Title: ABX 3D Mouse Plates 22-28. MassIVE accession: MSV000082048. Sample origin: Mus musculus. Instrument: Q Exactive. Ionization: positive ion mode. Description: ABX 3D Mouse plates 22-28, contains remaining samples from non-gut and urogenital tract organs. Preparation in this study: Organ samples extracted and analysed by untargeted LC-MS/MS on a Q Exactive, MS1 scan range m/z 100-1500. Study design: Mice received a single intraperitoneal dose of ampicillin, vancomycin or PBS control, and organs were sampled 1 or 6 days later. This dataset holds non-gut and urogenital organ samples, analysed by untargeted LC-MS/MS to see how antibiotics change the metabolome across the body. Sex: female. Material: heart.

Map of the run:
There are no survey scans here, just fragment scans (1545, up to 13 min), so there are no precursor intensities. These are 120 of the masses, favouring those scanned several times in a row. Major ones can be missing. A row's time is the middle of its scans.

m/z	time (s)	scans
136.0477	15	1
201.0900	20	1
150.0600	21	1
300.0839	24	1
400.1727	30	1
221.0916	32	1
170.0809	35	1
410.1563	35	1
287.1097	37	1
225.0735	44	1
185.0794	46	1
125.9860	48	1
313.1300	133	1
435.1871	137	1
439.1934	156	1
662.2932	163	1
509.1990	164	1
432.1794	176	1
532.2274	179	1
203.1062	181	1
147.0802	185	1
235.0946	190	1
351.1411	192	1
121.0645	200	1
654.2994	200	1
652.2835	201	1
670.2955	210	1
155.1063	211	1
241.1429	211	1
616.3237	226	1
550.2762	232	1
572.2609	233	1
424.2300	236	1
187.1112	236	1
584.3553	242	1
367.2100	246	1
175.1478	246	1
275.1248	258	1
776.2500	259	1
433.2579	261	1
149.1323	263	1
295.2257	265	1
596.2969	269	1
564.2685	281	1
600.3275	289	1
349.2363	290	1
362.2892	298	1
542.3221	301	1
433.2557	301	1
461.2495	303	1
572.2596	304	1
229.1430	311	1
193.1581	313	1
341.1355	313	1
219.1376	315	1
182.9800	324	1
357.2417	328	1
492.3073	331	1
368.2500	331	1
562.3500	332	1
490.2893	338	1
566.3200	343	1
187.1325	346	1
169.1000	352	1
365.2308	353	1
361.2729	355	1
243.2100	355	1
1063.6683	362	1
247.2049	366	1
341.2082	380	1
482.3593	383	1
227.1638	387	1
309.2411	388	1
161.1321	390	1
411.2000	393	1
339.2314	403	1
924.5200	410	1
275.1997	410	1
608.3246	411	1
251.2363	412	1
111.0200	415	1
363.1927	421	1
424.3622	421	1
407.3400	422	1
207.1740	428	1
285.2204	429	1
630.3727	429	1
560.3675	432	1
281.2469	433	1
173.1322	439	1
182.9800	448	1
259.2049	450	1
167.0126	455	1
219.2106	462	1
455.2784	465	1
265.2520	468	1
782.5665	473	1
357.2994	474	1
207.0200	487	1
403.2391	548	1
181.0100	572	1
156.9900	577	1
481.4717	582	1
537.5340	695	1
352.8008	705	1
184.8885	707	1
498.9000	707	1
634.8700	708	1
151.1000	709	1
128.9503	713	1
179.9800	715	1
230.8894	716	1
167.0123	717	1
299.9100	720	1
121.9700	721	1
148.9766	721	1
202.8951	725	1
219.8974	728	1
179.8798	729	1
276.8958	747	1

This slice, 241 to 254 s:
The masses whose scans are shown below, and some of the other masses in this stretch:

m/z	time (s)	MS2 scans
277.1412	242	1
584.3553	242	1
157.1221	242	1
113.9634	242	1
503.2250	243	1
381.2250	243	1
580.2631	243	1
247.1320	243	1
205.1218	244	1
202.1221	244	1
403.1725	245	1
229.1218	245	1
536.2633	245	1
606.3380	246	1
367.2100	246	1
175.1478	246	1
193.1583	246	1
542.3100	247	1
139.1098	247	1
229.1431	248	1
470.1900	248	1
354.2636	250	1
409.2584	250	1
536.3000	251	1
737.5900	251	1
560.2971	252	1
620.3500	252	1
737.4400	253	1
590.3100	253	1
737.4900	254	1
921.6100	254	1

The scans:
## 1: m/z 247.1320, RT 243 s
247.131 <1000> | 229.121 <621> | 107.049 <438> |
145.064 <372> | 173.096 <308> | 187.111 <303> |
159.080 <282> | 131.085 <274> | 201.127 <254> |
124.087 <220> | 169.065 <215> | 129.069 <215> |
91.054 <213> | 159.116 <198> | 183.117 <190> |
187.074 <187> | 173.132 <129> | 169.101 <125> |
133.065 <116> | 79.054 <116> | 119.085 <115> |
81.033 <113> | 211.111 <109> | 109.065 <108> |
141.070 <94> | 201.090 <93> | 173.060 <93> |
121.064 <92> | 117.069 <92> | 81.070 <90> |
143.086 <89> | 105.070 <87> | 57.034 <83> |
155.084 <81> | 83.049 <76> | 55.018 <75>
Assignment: Composition C15H19O3+; not identified further.
Peak formulas, by exact mass: 55.018 C3H3O+ | 57.034 C3H5O+ | 79.054 C6H7+ | 81.033 C5H5O+ | 81.070 C6H9+ | 83.049 C5H7O+ | 91.054 C7H7+ | 105.070 C8H9+ | 107.049 C7H7O+ | 109.065 C7H9O+ | 117.069 C9H9+ | 119.085 C9H11+ | 121.064 C8H9O+ | 129.069 C10H9+ | 131.085 C10H11+ | 133.065 C9H9O+ | 141.070 C11H9+ | 143.086 C11H11+ | 145.064 C10H9O+ | 159.080 C11H11O+ (C4H8O2 lost) | 159.116 C12H15+ (C3H4O3 lost) | 169.065 C12H9O+ | 169.101 C13H13+ (C2H6O3 lost) | 173.060 C11H9O2+ (C4H10O lost) | 173.096 C12H13O+ (C3H6O2 lost) | 173.132 C13H17+ (C2H2O3 lost) | 183.117 C14H15+ (CH2O2 + H2O lost) | 187.074 C12H11O2+ (C3H8O lost) | 187.111 C13H15O+ (C2H4O2 lost) | 201.090 C13H13O2+ (C2H6O lost) | 201.127 C14H17O+ (CH2O2 lost) | 211.111 C15H15O+ (2 H2O lost) | 229.121 C15H17O2+ (H2O lost) | 247.131 C15H19O3+ (precursor)

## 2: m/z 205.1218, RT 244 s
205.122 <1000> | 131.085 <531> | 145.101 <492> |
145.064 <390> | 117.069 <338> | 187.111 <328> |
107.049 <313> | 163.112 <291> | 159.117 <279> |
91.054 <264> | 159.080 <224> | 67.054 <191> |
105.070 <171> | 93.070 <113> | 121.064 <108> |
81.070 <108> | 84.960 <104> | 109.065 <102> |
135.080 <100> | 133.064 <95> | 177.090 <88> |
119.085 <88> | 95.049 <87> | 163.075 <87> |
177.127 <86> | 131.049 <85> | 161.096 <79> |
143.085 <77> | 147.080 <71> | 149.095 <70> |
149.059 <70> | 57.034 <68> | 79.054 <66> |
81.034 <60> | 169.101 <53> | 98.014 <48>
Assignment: Composition C13H17O2+; not identified further.
Peak formulas, by exact mass: 57.034 C3H5O+ | 67.054 C5H7+ | 79.054 C6H7+ | 81.034 C5H5O+ | 81.070 C6H9+ | 91.054 C7H7+ | 93.070 C7H9+ | 95.049 C6H7O+ | 105.070 C8H9+ | 107.049 C7H7O+ (C6H10O lost) | 109.065 C7H9O+ (C6H8O lost) | 117.069 C9H9+ (C4H8O2 lost) | 119.085 C9H11+ (C4H6O2 lost) | 121.064 C8H9O+ (C5H8O lost) | 131.049 C9H7O+ (C4H10O lost) | 131.085 C10H11+ (C3H6O2 lost) | 133.064 C9H9O+ (C4H8O lost) | 135.080 C9H11O+ (C4H6O lost) | 143.085 C11H11+ (C2H6O2 lost) | 145.064 C10H9O+ (C3H8O lost) | 145.101 C11H13+ (C2H4O2 lost) | 147.080 C10H11O+ (C3H6O lost) | 149.059 C9H9O2+ (C4H8 lost) | 149.095 C10H13O+ (C3H4O lost) | 159.080 C11H11O+ (C2H6O lost) | 159.117 C12H15+ (CH2O2 lost) | 161.096 C11H13O+ (C2H4O lost) | 163.075 C10H11O2+ (C3H6 lost) | 163.112 C11H15O+ (C2H2O lost) | 169.101 C13H13+ (2 H2O lost) | 177.090 C11H13O2+ (C2H4 lost) | 177.127 C12H17O+ (CO lost) | 187.111 C13H15O+ (H2O lost) | 205.122 C13H17O2+ (precursor)

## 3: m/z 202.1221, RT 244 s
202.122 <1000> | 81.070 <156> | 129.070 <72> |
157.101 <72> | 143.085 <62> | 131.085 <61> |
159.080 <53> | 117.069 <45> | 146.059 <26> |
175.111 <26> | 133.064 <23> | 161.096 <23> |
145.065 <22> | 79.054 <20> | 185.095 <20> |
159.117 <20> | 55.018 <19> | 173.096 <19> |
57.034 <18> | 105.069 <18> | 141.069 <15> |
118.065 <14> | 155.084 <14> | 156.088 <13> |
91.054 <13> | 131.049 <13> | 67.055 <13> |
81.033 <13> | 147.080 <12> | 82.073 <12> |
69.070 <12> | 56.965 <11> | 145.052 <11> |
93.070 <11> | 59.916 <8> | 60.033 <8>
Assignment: Composition C13H16NO+; not identified further.
Peak formulas, by exact mass: 55.018 C3H3O+ | 57.034 C3H5O+ | 67.055 C5H7+ | 69.070 C5H9+ | 79.054 C6H7+ | 81.033 C5H5O+ | 81.070 C6H9+ | 91.054 C7H7+ | 93.070 C7H9+ | 105.069 C8H9+ (C5H7NO lost) | 117.069 C9H9+ (C4H7NO lost) | 118.065 C8H8N+ (C5H8O lost) | 129.070 C10H9+ (C3H7NO lost) | 131.049 C9H7O+ (C4H9N lost) | 131.085 C10H11+ (C3H5NO lost) | 133.064 C9H9O+ (C4H7N lost) | 141.069 C11H9+ (C2H7NO lost) | 143.085 C11H11+ (C2H5NO lost) | 145.065 C10H9O+ (C3H7N lost) | 146.059 C9H8NO+ (C4H8 lost) | 147.080 C10H11O+ (C3H5N lost) | 157.101 C12H13+ (CH3NO lost) | 159.080 C11H11O+ (C2H5N lost) | 159.117 C12H15+ (HNCO lost) | 161.096 C11H13O+ (C2H3N lost) | 173.096 C12H13O+ (CH3N lost) | 175.111 C12H15O+ (HCN lost) | 185.095 C13H13O+ (NH3 lost) | 202.122 C13H16NO+ (precursor)

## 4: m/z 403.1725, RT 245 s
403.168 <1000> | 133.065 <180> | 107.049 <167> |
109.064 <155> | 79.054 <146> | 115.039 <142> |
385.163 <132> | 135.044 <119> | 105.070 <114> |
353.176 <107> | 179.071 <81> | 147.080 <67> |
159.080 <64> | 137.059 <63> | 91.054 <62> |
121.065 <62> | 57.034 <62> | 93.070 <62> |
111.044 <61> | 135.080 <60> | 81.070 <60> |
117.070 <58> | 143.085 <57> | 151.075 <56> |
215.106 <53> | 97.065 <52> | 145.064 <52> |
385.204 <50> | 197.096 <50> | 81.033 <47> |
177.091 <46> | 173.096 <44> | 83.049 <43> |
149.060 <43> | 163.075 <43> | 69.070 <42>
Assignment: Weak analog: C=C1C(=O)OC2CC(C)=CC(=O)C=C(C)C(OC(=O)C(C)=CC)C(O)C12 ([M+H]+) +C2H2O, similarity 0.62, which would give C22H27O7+. Ranked ion formulas (unconfirmed): C20H28NaO7+, score 0.44. Neutral losses: H2O to 385.163. Fragments with one fitting formula: 151.075 C9H11O2+, 143.085 C11H11+, 135.080 C9H11O+, 121.065 C8H9O+, 117.070 C9H9+, 115.039 C5H7O3+, 111.044 C6H7O2+, 109.064 C7H9O+, 107.049 C7H7O+, 105.070 C8H9+, 97.065 C6H9O+, 93.070 C7H9+, 91.054 C7H7+, 83.049 C5H7O+, 81.070 C6H9+, 81.033 C5H5O+, 79.054 C6H7+, 69.070 C5H9+, 57.034 C3H5O+.

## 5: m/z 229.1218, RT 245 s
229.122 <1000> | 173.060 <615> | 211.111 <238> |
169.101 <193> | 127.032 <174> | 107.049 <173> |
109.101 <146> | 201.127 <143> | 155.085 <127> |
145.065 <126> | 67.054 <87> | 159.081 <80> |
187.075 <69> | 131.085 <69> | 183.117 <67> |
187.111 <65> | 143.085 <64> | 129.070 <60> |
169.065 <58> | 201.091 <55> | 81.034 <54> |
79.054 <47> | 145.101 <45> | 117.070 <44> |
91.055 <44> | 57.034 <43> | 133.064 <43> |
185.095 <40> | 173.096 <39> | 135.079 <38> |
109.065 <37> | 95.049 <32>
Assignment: Composition C15H17O2+; not identified further.
Peak formulas, by exact mass: 57.034 C3H5O+ | 67.054 C5H7+ | 79.054 C6H7+ | 81.034 C5H5O+ | 91.055 C7H7+ | 95.049 C6H7O+ | 107.049 C7H7O+ | 109.065 C7H9O+ | 109.101 C8H13+ | 117.070 C9H9+ | 129.070 C10H9+ | 131.085 C10H11+ (C5H6O2 lost) | 133.064 C9H9O+ (C6H8O lost) | 135.079 C9H11O+ (C6H6O lost) | 143.085 C11H11+ (C4H6O2 lost) | 145.065 C10H9O+ (C5H8O lost) | 145.101 C11H13+ (C4H4O2 lost) | 155.085 C12H11+ (C3H6O2 lost) | 159.081 C11H11O+ (C4H6O lost) | 169.065 C12H9O+ (C3H8O lost) | 169.101 C13H13+ (C2H4O2 lost) | 173.060 C11H9O2+ (C4H8 lost) | 173.096 C12H13O+ (C3H4O lost) | 183.117 C14H15+ (CH2O2 lost) | 187.075 C12H11O2+ (C3H6 lost) | 187.111 C13H15O+ (C2H2O lost) | 201.091 C13H13O2+ (C2H4 lost) | 201.127 C14H17O+ (CO lost) | 211.111 C15H15O+ (H2O lost) | 229.122 C15H17O2+ (precursor)

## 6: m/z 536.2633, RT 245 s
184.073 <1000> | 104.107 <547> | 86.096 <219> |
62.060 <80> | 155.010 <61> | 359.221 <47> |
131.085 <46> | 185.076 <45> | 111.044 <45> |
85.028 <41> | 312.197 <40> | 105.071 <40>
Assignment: Tentative composition C24H43NO10P+. Class: Glycerophospholipids.
Peak formulas, by exact mass: 62.060 C2H8NO+ | 85.028 C4H5O2+ | 86.096 C5H12N+ | 104.107 C5H14NO+ | 111.044 C6H7O2+ | 131.085 C10H11+ | 155.010 C3H8O5P+ | 184.073 C5H15NO4P+ | 359.221 C22H31O4+

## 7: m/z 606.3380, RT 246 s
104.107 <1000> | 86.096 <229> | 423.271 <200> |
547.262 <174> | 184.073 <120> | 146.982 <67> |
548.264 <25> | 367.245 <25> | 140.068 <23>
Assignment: Fragments with one fitting formula: 104.107 C5H14NO+, 86.096 C5H12N+.

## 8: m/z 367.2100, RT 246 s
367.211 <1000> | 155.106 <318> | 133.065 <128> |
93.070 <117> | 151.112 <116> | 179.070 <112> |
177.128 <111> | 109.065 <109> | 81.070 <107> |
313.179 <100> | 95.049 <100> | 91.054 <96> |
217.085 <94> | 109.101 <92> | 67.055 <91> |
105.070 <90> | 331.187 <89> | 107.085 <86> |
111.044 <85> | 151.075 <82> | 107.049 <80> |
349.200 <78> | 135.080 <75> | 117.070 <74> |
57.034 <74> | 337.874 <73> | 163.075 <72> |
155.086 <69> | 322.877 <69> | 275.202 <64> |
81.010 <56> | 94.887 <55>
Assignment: Tentative composition C20H31O6+.
Peak formulas, by exact mass: 57.034 C3H5O+ | 67.055 C5H7+ | 81.070 C6H9+ | 91.054 C7H7+ | 93.070 C7H9+ | 95.049 C6H7O+ | 105.070 C8H9+ | 107.049 C7H7O+ | 107.085 C8H11+ | 109.065 C7H9O+ | 109.101 C8H13+ | 111.044 C6H7O2+ | 117.070 C9H9+ | 133.065 C9H9O+ | 135.080 C9H11O+ | 151.075 C9H11O2+ | 151.112 C10H15O+ | 155.086 C12H11+ | 155.106 C9H15O2+ | 163.075 C10H11O2+ | 177.128 C12H17O+ | 179.070 C10H11O3+ | 313.179 C20H25O3+ (3 H2O lost) | 349.200 C20H29O5+ (H2O lost) | 367.211 C20H31O6+ (precursor)

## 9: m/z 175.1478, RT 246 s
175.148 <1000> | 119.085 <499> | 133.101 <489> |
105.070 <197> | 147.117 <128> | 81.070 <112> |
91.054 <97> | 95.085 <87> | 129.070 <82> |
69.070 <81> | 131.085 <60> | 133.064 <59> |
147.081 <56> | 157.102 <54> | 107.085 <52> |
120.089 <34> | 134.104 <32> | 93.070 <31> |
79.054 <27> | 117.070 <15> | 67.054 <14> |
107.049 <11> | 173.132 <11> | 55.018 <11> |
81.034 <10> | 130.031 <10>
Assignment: Composition C13H19+; not identified further.
Peak formulas, by exact mass: 69.070 C5H9+ | 79.054 C6H7+ (C7H12 lost) | 81.070 C6H9+ (C7H10 lost) | 91.054 C7H7+ (C6H12 lost) | 93.070 C7H9+ (C6H10 lost) | 95.085 C7H11+ (C6H8 lost) | 105.070 C8H9+ (C5H10 lost) | 107.085 C8H11+ (C5H8 lost) | 119.085 C9H11+ (C4H8 lost) | 131.085 C10H11+ (C3H8 lost) | 133.101 C10H13+ (C3H6 lost) | 147.117 C11H15+ (C2H4 lost) | 175.148 C13H19+ (precursor)
Chance of each structure for C13H20O [M+H-H2O]+: 2,5,5-trimethyl-1,3,6,7-tetrahydronaphthalen-2-ol, CC1(O)CC=C2C(=CCCC2(C)C)C1 12% | CC1=CC2=CC(O)CC(C)(C)C2CC1 (in silico) 3% | something else 85%

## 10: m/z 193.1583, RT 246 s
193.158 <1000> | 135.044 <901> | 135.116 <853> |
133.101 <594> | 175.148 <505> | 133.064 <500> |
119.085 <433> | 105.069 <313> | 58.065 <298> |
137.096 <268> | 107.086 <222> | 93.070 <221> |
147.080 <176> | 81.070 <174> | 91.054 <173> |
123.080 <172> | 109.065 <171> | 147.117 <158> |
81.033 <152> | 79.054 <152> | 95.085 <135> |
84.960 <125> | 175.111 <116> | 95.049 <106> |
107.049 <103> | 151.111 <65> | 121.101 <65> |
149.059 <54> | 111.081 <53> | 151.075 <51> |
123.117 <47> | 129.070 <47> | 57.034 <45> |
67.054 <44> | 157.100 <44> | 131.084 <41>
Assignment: Likely formula C13H20O ([M+H]+, ion C13H21O+).
Peak formulas, by exact mass: 57.034 C3H5O+ | 67.054 C5H7+ | 79.054 C6H7+ | 81.033 C5H5O+ | 81.070 C6H9+ | 91.054 C7H7+ | 93.070 C7H9+ | 95.049 C6H7O+ (C7H14 lost) | 95.085 C7H11+ (C6H10O lost) | 105.069 C8H9+ (C5H12O lost) | 107.049 C7H7O+ (C6H14 lost) | 107.086 C8H11+ (C5H10O lost) | 109.065 C7H9O+ (C6H12 lost) | 111.081 C7H11O+ (C6H10 lost) | 119.085 C9H11+ (C4H10O lost) | 121.101 C9H13+ (C4H8O lost) | 123.080 C8H11O+ (C5H10 lost) | 123.117 C9H15+ (C4H6O lost) | 131.084 C10H11+ | 133.101 C10H13+ (C3H8O lost) | 135.116 C10H15+ (C3H6O lost) | 137.096 C9H13O+ (C4H8 lost) | 147.117 C11H15+ (C2H6O lost) | 151.111 C10H15O+ (C3H6 lost) | 175.148 C13H19+ (H2O lost) | 193.158 C13H21O+ (precursor)

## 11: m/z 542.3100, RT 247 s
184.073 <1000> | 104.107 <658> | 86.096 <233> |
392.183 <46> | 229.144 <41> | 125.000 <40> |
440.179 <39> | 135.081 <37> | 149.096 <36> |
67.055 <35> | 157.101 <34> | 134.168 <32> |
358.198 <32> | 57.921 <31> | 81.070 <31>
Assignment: Tentatively the lipid PC 16:0;O2 (C24H48NO10P, [M+H]+).
Peak formulas, by exact mass: 86.096 C5H12N+ | 104.107 C5H14NO+ | 184.073 C5H15NO4P+ | 229.144 C12H21O4+

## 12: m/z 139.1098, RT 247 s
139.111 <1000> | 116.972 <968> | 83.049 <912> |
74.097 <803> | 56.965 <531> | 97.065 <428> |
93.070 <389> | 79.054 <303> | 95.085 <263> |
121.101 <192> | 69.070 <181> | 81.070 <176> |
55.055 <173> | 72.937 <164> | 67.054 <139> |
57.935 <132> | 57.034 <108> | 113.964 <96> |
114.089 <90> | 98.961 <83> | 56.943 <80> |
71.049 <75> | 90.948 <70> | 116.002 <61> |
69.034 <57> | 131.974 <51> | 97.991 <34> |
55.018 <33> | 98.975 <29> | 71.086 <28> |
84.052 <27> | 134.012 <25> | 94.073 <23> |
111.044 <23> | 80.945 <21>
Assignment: Fragments with one fitting formula: 121.101 C9H13+, 97.065 C6H9O+, 95.085 C7H11+, 93.070 C7H9+, 83.049 C5H7O+, 81.070 C6H9+, 79.054 C6H7+, 74.097 C4H12N+, 69.070 C5H9+, 67.054 C5H7+.

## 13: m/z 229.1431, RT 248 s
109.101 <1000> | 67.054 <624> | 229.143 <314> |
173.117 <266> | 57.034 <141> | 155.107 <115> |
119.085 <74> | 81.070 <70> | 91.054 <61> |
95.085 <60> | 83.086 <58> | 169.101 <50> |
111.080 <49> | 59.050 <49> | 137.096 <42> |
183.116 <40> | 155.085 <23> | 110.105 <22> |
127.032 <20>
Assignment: Likely formula C12H20O4 ([M+H]+, ion C12H21O4+).
Peak formulas, by exact mass: 57.034 C3H5O+ | 59.050 C3H7O+ | 67.054 C5H7+ | 81.070 C6H9+ | 83.086 C6H11+ | 91.054 C7H7+ | 95.085 C7H11+ | 109.101 C8H13+ | 111.080 C7H11O+ | 119.085 C9H11+ | 137.096 C9H13O+ (C3H8O3 lost) | 155.107 C9H15O2+ (C3H6O2 lost) | 173.117 C9H17O3+ (C3H4O lost) | 229.143 C12H21O4+ (precursor)

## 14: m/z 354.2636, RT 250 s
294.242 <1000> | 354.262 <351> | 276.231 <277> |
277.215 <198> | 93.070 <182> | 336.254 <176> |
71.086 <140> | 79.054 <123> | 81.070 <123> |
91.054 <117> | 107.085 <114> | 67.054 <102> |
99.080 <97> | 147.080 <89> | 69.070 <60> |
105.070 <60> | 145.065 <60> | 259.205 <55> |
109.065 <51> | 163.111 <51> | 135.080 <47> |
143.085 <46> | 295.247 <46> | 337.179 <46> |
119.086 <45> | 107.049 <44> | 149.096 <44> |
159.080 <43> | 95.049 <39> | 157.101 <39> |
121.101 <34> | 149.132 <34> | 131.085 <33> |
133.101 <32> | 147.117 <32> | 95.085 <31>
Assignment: Composition C20H36NO4+; not identified further.
Peak formulas, by exact mass: 67.054 C5H7+ | 69.070 C5H9+ | 71.086 C5H11+ | 79.054 C6H7+ | 81.070 C6H9+ | 91.054 C7H7+ | 93.070 C7H9+ | 99.080 C6H11O+ | 105.070 C8H9+ | 107.049 C7H7O+ | 107.085 C8H11+ | 109.065 C7H9O+ | 119.086 C9H11+ | 135.080 C9H11O+ | 143.085 C11H11+ | 145.065 C10H9O+ | 147.080 C10H11O+ | 149.096 C10H13O+ | 159.080 C11H11O+ | 163.111 C11H15O+ | 259.205 C18H27O+ | 276.231 C18H30NO+ (C2H6O3 lost) | 294.242 C18H32NO2+ (C2H4O2 lost) | 336.254 C20H34NO3+ (H2O lost) | 354.262 C20H36NO4+ (precursor)

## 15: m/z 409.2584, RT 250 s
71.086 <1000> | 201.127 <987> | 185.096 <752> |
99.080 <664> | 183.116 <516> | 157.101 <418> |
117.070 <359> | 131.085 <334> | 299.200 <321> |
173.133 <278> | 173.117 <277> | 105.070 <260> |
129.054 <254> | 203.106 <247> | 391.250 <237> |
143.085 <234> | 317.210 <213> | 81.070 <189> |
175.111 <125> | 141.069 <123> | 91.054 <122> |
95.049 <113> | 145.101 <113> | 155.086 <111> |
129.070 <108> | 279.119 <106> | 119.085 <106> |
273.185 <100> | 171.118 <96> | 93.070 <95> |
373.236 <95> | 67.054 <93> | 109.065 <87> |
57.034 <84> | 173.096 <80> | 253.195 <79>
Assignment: Composition C23H37O6+; not identified further. Class: Fatty Acyls.
Peak formulas, by exact mass: 57.034 C3H5O+ | 67.054 C5H7+ | 71.086 C5H11+ | 81.070 C6H9+ | 91.054 C7H7+ | 93.070 C7H9+ | 95.049 C6H7O+ | 99.080 C6H11O+ | 105.070 C8H9+ | 109.065 C7H9O+ | 117.070 C9H9+ | 119.085 C9H11+ | 129.054 C6H9O3+ | 129.070 C10H9+ | 131.085 C10H11+ | 141.069 C11H9+ | 143.085 C11H11+ | 145.101 C11H13+ | 155.086 C12H11+ | 157.101 C12H13+ | 171.118 C13H15+ | 173.096 C12H13O+ | 173.117 C9H17O3+ | 173.133 C13H17+ | 175.111 C12H15O+ | 183.116 C14H15+ | 185.096 C13H13O+ | 201.127 C14H17O+ | 203.106 C13H15O2+ | 273.185 C18H25O2+ | 299.200 C20H27O2+ | 317.210 C20H29O3+ (C3H8O3 lost) | 373.236 C23H33O4+ (2 H2O lost)

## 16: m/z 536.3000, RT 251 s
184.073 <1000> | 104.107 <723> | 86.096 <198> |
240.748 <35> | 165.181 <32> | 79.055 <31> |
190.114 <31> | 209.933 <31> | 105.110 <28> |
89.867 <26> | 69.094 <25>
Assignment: Ranked ion formulas (unconfirmed): C32H42NO6+, score 0.59. If C32H42NO6+: assigned ions: 104.107 C5H14NO+, 86.096 C5H12N+.

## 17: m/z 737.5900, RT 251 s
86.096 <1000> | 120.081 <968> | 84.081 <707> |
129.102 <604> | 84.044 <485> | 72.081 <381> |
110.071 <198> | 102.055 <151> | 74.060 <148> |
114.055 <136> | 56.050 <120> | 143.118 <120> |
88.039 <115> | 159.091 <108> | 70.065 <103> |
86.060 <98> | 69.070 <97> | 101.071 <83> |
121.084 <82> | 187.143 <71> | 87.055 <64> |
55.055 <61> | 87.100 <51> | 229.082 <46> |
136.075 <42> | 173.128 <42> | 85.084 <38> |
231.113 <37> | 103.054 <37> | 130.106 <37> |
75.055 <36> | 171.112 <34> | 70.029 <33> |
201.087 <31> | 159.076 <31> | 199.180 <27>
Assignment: Fragments with one fitting formula: 159.091 C10H11N2+, 143.118 C7H15N2O+, 129.102 C6H13N2O+, 120.081 C8H10N+, 114.055 C5H8NO2+, 110.071 C5H8N3+, 102.055 C4H8NO2+, 101.071 C4H9N2O+, 88.039 C3H6NO2+, 87.055 C3H7N2O+, 86.096 C5H12N+, 86.060 C4H8NO+, 84.081 C5H10N+, 84.044 C4H6NO+, 74.060 C3H8NO+, 72.081 C4H10N+, 70.065 C4H8N+, 69.070 C5H9+, 56.050 C3H6N+, 55.055 C4H7+.

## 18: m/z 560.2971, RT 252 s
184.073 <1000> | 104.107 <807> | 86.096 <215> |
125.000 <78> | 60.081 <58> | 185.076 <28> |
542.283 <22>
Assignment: Ranked ion formulas (unconfirmed): C27H47NO9P+, score 0.83; C32H43NNaO6+, score 0.13. If right, neutral C27H46NO9P, [M+H]+. If C27H47NO9P+: peaks explained: 184.073 C5H15NO4P+, 125.000 C2H6O4P+, 104.107 C5H14NO+, 86.096 C5H12N+, 60.081 C3H10N+.

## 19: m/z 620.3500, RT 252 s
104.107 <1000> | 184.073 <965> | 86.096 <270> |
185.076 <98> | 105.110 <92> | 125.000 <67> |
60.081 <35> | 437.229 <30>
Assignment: Ranked ion formulas (unconfirmed): C30H51N3NaO9+, score 0.10. Fragments with one fitting formula: 104.107 C5H14NO+, 86.096 C5H12N+.

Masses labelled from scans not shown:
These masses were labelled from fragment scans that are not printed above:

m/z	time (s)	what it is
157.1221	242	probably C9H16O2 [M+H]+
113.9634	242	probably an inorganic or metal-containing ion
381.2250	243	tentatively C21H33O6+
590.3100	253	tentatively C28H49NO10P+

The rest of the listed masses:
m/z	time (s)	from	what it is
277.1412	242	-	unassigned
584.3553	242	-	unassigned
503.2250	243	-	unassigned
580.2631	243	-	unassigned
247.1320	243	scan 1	C15H19O3+
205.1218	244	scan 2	C13H17O2+
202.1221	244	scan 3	C13H16NO+
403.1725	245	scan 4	unassigned
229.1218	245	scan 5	C15H17O2+
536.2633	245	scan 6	tentatively C24H43NO10P+
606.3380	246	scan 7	unassigned
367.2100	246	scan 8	tentatively C20H31O6+
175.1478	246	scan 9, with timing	probably [M+H-H2O]+ of the molecule that gives 193.1583 (C13H20O)
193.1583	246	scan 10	probably C13H20O [M+H]+
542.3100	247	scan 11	tentatively PC 16:0;O2, C24H48NO10P [M+H]+
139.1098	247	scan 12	unassigned
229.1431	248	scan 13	probably C12H20O4 [M+H]+
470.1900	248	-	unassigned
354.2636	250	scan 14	C20H36NO4+
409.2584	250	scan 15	C23H37O6+
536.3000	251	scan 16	unassigned
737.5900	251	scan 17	unassigned
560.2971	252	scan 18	unassigned
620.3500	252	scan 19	unassigned
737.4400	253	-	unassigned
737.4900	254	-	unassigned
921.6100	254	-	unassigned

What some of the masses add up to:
- At 246 s, 2 masses probably come from one molecule, C13H20O: 193.1583 [M+H]+ and 175.1478 [M+H-H2O]+.